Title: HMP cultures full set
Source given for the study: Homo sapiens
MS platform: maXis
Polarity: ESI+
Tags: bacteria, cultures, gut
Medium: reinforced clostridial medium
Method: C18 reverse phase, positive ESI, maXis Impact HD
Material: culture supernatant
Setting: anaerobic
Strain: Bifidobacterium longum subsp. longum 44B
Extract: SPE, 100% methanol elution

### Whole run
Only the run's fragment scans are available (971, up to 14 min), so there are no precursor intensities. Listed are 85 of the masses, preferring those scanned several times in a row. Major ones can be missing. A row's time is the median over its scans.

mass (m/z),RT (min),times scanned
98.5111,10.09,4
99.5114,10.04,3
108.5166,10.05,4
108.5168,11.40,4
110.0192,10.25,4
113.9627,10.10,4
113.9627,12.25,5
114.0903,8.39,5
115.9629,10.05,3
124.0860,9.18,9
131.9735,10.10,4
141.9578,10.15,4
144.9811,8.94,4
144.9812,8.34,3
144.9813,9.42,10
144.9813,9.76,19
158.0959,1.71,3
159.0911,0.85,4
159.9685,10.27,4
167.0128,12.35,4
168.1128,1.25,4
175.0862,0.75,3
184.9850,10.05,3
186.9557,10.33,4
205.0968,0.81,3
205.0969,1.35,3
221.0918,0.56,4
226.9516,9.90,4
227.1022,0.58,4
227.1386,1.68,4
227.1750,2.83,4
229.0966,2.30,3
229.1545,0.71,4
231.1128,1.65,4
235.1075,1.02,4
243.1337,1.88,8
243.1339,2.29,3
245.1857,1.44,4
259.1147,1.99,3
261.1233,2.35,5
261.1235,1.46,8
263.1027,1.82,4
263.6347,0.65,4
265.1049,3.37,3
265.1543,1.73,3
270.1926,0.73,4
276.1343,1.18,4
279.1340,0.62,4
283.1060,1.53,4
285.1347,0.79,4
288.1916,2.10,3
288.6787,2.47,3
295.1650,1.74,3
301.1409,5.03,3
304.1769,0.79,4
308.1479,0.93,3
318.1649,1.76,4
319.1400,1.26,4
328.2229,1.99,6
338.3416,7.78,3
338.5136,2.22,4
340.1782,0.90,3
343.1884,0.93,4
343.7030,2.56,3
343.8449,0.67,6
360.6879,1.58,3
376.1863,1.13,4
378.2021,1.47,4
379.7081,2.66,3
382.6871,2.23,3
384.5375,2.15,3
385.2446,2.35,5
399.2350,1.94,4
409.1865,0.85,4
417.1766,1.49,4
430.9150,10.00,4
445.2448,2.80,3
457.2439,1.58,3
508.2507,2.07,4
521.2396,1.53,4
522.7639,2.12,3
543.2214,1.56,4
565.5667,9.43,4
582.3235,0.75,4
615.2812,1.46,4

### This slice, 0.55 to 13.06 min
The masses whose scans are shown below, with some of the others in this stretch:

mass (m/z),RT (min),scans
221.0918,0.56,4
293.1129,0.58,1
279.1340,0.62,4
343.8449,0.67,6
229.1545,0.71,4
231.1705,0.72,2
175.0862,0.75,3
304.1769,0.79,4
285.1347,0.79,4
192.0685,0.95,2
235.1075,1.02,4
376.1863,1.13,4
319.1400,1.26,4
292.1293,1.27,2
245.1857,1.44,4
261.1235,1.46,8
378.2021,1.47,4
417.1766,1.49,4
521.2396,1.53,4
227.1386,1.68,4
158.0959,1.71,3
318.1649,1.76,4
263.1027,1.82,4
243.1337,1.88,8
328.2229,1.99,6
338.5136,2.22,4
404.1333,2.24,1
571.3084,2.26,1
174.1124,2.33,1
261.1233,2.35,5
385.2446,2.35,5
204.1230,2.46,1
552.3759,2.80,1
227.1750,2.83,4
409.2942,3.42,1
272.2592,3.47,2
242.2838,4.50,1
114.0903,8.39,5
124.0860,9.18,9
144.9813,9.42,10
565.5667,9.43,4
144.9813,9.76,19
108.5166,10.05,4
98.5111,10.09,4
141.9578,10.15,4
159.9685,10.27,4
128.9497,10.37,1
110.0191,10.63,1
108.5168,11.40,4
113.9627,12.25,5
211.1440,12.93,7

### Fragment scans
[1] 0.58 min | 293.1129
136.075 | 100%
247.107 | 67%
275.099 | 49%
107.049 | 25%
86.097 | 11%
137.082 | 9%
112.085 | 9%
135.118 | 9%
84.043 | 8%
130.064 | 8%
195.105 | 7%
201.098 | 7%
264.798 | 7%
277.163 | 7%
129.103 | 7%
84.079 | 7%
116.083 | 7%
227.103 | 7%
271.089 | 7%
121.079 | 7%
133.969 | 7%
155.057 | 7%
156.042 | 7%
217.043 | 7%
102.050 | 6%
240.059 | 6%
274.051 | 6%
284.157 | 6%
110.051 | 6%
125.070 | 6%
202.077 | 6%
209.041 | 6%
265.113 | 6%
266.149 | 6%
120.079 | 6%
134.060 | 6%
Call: C14H17N2O5+; most likely C14H16N2O5 as [M+H]+. No structure assigned. Estimated probability 0.92. Likely class: Carboxylic acids and derivatives.
Candidates for C14H16N2O5 [M+H]+, with the chance of each: O=C(O)CCC1NC(=O)C(Cc2ccc(O)cc2)NC1=O (in silico) 19% | not listed 81%

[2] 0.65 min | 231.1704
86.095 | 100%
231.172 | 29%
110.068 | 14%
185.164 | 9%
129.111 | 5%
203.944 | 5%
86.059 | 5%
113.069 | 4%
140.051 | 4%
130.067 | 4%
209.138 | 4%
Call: C11H23N2O3+; most likely C11H22N2O3 as [M+H]+. No structure assigned. Estimated probability 0.97. Likely class: Carboxylic acids and derivatives.
Candidates for C11H22N2O3 [M+H]+, with the chance of each: Leucylvaline, CC(C)CC(N)C(=O)NC(C(=O)O)C(C)C 16% | H-Ile-Val-OH, CCC(C)C(N)C(=O)NC(C(=O)O)C(C)C 10% | not listed 74%

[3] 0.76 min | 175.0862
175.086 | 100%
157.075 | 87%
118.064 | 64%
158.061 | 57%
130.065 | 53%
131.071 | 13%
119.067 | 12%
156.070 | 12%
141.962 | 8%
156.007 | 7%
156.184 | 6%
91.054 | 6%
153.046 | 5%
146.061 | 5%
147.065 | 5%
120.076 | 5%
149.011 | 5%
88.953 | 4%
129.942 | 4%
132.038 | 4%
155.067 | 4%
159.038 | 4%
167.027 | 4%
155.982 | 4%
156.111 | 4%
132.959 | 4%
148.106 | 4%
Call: C10H11N2O+; most likely C10H10N2O as [M+H]+. No structure assigned. Estimated probability 0.96.
Candidates for C10H10N2O [M+H]+, with the chance of each: 2-amino-1-(1H-indol-3-yl)ethanone, NCC(=O)c1c[nH]c2ccccc12 33% | not listed 67%

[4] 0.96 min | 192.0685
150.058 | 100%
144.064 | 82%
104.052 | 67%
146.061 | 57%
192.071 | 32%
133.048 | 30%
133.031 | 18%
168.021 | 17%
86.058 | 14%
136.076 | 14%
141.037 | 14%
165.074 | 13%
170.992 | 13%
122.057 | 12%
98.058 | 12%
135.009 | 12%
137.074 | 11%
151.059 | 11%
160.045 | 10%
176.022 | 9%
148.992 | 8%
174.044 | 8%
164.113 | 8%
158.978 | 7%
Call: Losses from the precursor: C2H2O to 150.058, CH2O2 to 146.061, CH4S to 144.064. C7H14NO3S+; most likely C7H13NO3S as [M+H]+. No structure assigned.

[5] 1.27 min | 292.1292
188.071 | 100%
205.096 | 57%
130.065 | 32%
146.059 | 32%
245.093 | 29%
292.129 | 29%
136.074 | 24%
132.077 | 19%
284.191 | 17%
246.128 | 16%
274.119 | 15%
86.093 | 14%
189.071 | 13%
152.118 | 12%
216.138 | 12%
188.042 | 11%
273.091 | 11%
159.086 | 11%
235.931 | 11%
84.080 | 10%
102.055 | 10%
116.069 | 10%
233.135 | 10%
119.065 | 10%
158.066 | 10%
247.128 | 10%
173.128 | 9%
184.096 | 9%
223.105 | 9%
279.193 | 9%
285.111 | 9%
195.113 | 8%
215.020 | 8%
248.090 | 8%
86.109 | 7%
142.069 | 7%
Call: C14H18N3O4+; most likely C14H17N3O4 as [M+H]+. No structure assigned. Estimated probability 0.91. Likely class: Carboxylic acids and derivatives.
Candidates, with the chance of each: NC(CO)C(=O)NC(Cc1c[nH]c2ccccc12)C(=O)O as [M+H]+ 38% | 2-(ethenoxycarbonylamino)-3-(1H-indol-3-yl)propanoic acid, C=COC(=O)NC(Cc1c[nH]c2ccccc12)C(=O)O as [M+NH4]+ 4% | CC(NNC(Cc1c[nH]c2ccccc12)C(=O)O)C(=O)O as [M+H]+ 3% | not listed 55%

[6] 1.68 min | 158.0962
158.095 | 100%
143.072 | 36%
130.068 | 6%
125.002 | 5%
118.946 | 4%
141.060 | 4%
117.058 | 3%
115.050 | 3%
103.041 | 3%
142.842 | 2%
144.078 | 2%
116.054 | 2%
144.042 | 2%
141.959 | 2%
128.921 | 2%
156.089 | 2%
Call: The ion is C11H12N+. May be an in-source fragment. Estimated probability 0.95.

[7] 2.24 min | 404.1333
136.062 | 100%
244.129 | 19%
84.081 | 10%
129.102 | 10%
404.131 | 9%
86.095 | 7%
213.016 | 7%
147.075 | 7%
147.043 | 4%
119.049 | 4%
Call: C14H23N5O7P+; most likely C14H22N5O7P as [M+H]+. No structure assigned. Estimated probability 0.95. Likely class: Purine nucleotides.

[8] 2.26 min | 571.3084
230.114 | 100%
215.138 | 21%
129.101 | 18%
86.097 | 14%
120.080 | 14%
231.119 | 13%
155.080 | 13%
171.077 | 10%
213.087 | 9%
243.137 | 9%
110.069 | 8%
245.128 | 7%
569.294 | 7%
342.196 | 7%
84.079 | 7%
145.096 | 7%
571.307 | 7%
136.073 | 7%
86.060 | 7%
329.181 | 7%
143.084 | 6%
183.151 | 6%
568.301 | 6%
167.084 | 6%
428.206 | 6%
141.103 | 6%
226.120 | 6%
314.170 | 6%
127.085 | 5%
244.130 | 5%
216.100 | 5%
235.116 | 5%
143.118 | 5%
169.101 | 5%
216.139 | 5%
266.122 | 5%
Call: C25H43N6O9+; most likely C25H42N6O9 as [M+H]+. No structure assigned. This scan alone may not settle the call. Estimated probability 0.81.

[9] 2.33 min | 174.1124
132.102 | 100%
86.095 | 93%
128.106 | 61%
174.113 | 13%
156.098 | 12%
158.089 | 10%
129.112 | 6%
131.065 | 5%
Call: [M+H]+, C8H15NO3, CC(=O)NC(CC(C)C)C(=O)O, N-acetyl-l-leucine [level 2] No standard was run, so an isomer is possible.

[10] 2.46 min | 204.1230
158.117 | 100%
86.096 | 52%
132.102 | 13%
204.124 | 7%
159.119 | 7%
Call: The ion is C9H18NO4+. Estimated probability 0.92.

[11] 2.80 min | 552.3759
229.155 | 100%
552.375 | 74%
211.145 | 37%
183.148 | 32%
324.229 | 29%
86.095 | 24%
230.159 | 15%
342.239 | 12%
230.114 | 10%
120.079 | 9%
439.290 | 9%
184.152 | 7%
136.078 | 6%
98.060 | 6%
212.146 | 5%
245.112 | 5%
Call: C28H50N5O6+; most likely C28H49N5O6 as [M+H]+. No structure assigned. Estimated probability 0.95.
Candidates for C28H49N5O6 [M+H]+, with the chance of each: CC(C)CC(N)C(=O)N1CCCC1C(=O)NC(CC(C)C)C(=O)N1CCCC1C(=O)NC(CC(C)C)C(=O)O 33% | CCC(C)C(N)C(=O)N1CCCC1C(=O)NC(C(=O)N1CCCC1C(=O)NC(C(=O)O)C(C)CC)C(C)CC (in silico) 10% | not listed 57%

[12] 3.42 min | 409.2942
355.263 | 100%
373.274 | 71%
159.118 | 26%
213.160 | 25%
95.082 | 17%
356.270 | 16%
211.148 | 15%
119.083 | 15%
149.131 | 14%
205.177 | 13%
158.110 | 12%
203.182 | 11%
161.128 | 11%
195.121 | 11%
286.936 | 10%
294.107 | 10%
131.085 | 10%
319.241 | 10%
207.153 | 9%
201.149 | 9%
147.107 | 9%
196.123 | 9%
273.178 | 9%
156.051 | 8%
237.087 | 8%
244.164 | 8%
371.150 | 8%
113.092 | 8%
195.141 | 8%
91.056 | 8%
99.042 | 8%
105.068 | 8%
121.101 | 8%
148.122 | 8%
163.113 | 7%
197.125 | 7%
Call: The ion is C24H41O5+. Estimated probability 0.99. Likely class: Steroids and steroid derivatives.

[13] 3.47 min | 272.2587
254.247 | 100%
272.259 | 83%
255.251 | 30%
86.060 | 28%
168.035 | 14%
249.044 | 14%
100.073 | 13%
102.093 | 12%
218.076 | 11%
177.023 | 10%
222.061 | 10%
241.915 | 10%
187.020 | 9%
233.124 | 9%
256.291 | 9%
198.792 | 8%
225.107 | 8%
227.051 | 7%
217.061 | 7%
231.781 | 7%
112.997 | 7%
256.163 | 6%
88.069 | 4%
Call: The ion is C16H34NO2+. Estimated probability 0.99.

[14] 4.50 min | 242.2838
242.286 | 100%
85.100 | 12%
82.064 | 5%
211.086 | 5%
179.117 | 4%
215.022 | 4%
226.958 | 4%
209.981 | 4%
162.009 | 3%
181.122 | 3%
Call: By mass alone: 85.100 C6H13+. No formula scored well. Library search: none.

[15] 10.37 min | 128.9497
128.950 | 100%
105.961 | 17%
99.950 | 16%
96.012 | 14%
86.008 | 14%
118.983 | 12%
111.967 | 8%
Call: Ion formula probably C2H3Cl2O2+. This scan alone may not settle the call.

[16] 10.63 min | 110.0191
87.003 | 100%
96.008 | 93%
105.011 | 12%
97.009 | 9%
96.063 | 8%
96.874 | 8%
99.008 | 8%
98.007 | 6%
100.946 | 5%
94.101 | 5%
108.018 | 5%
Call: Reads as inorganic or metal-containing ion. This scan alone may not settle the call. Estimated probability 0.80.

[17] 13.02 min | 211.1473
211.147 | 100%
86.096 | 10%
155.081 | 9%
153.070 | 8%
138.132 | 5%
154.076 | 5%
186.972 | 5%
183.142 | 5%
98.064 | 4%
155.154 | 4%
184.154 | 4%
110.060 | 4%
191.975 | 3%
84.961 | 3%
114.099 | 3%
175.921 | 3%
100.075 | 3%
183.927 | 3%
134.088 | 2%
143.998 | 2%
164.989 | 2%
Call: No formula scored well. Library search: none.

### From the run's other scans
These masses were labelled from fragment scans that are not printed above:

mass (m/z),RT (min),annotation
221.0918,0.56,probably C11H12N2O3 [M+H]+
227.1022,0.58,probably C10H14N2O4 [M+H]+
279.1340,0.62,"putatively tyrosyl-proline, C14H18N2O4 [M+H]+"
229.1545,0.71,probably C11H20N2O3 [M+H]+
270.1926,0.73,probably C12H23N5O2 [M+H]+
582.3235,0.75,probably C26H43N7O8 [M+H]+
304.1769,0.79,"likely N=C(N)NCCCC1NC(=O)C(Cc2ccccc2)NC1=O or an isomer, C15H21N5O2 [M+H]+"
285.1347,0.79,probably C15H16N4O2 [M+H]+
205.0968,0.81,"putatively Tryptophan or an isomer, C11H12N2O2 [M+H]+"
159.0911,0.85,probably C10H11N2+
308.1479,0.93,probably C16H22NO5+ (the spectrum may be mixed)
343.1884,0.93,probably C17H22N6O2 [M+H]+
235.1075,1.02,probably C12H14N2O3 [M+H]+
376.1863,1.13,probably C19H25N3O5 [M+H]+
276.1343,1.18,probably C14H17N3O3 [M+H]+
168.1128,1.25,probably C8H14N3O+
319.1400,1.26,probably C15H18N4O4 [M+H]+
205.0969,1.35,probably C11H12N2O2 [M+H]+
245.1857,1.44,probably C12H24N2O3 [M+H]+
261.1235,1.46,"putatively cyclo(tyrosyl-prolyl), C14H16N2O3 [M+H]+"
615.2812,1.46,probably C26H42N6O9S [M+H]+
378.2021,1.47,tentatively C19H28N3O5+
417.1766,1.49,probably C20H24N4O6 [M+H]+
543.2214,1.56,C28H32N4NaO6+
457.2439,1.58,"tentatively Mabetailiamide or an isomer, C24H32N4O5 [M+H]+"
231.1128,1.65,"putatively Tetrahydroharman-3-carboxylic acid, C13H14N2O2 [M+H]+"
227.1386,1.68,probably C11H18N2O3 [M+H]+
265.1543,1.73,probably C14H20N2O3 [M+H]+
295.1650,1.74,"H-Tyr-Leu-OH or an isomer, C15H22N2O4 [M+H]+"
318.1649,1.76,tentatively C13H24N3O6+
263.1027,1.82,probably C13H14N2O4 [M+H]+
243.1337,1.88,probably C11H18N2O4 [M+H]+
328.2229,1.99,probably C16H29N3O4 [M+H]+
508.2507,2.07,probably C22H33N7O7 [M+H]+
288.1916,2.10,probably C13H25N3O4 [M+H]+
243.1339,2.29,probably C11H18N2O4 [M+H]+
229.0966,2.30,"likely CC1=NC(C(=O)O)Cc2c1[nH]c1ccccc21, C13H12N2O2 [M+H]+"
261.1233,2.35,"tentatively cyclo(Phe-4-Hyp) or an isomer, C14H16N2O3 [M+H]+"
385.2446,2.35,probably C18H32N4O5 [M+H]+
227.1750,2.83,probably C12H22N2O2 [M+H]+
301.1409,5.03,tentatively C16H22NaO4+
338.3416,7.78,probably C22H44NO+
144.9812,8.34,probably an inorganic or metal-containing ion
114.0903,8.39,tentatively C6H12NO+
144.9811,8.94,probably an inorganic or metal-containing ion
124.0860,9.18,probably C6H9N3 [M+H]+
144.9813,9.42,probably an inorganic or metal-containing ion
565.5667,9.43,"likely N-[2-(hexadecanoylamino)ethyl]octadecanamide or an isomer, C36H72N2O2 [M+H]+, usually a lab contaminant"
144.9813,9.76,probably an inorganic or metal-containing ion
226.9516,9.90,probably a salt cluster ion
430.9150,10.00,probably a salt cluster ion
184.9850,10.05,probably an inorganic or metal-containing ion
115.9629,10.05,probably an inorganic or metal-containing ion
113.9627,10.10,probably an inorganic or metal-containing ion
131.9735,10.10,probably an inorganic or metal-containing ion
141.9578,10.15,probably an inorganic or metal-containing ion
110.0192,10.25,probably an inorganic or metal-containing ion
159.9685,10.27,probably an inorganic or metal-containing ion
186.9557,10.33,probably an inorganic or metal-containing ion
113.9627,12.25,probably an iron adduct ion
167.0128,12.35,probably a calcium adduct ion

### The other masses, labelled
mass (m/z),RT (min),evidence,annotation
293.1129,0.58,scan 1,probably C14H16N2O5 [M+H]+
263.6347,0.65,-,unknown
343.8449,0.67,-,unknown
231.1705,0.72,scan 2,probably C11H22N2O3 [M+H]+
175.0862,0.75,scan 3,probably C10H10N2O [M+H]+
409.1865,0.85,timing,probably [2M+H]+ of the molecule that gives 205.0968 (putatively Tryptophan or an isomer)
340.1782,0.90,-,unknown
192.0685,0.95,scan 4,probably C7H13NO3S [M+H]+
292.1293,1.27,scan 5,probably C14H17N3O4 [M+H]+
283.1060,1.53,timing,probably [M+Na]+ of the molecule that gives 261.1235 (putatively cyclo(tyrosyl-prolyl))
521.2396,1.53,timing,probably [2M+H]+ of the molecule that gives 261.1235 (putatively cyclo(tyrosyl-prolyl))
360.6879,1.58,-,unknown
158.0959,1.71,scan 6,C11H12N+
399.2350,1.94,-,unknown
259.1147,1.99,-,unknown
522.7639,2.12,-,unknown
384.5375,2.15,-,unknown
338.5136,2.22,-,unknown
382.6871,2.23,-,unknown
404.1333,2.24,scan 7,probably C14H22N5O7P [M+H]+
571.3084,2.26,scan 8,probably C25H42N6O9 [M+H]+
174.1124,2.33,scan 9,"putatively N-acetyl-l-leucine or an isomer, C8H15NO3 [M+H]+"
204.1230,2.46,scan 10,C9H18NO4+
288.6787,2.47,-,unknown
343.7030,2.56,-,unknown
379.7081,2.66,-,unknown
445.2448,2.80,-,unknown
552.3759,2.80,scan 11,probably C28H49N5O6 [M+H]+
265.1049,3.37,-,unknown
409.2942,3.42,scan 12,C24H41O5+
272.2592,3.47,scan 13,C16H34NO2+
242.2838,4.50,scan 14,unknown
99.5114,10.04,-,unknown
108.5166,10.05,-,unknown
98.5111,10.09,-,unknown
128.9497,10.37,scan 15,tentatively C2H3Cl2O2+
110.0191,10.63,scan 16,probably an inorganic or metal-containing ion
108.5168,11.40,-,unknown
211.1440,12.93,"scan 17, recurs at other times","unknown (perhaps background, or a peak's tail)"

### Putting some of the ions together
- At 0.81 min, 2 masses probably come from one molecule, putatively Tryptophan or an isomer (C11H12N2O2): 205.0968 [M+H]+ and 409.1865 [2M+H]+.
- At 1.46 min, 3 masses probably come from one molecule, putatively cyclo(tyrosyl-prolyl) (C14H16N2O3): 261.1235 [M+H]+, 283.1060 [M+Na]+ and 521.2396 [2M+H]+.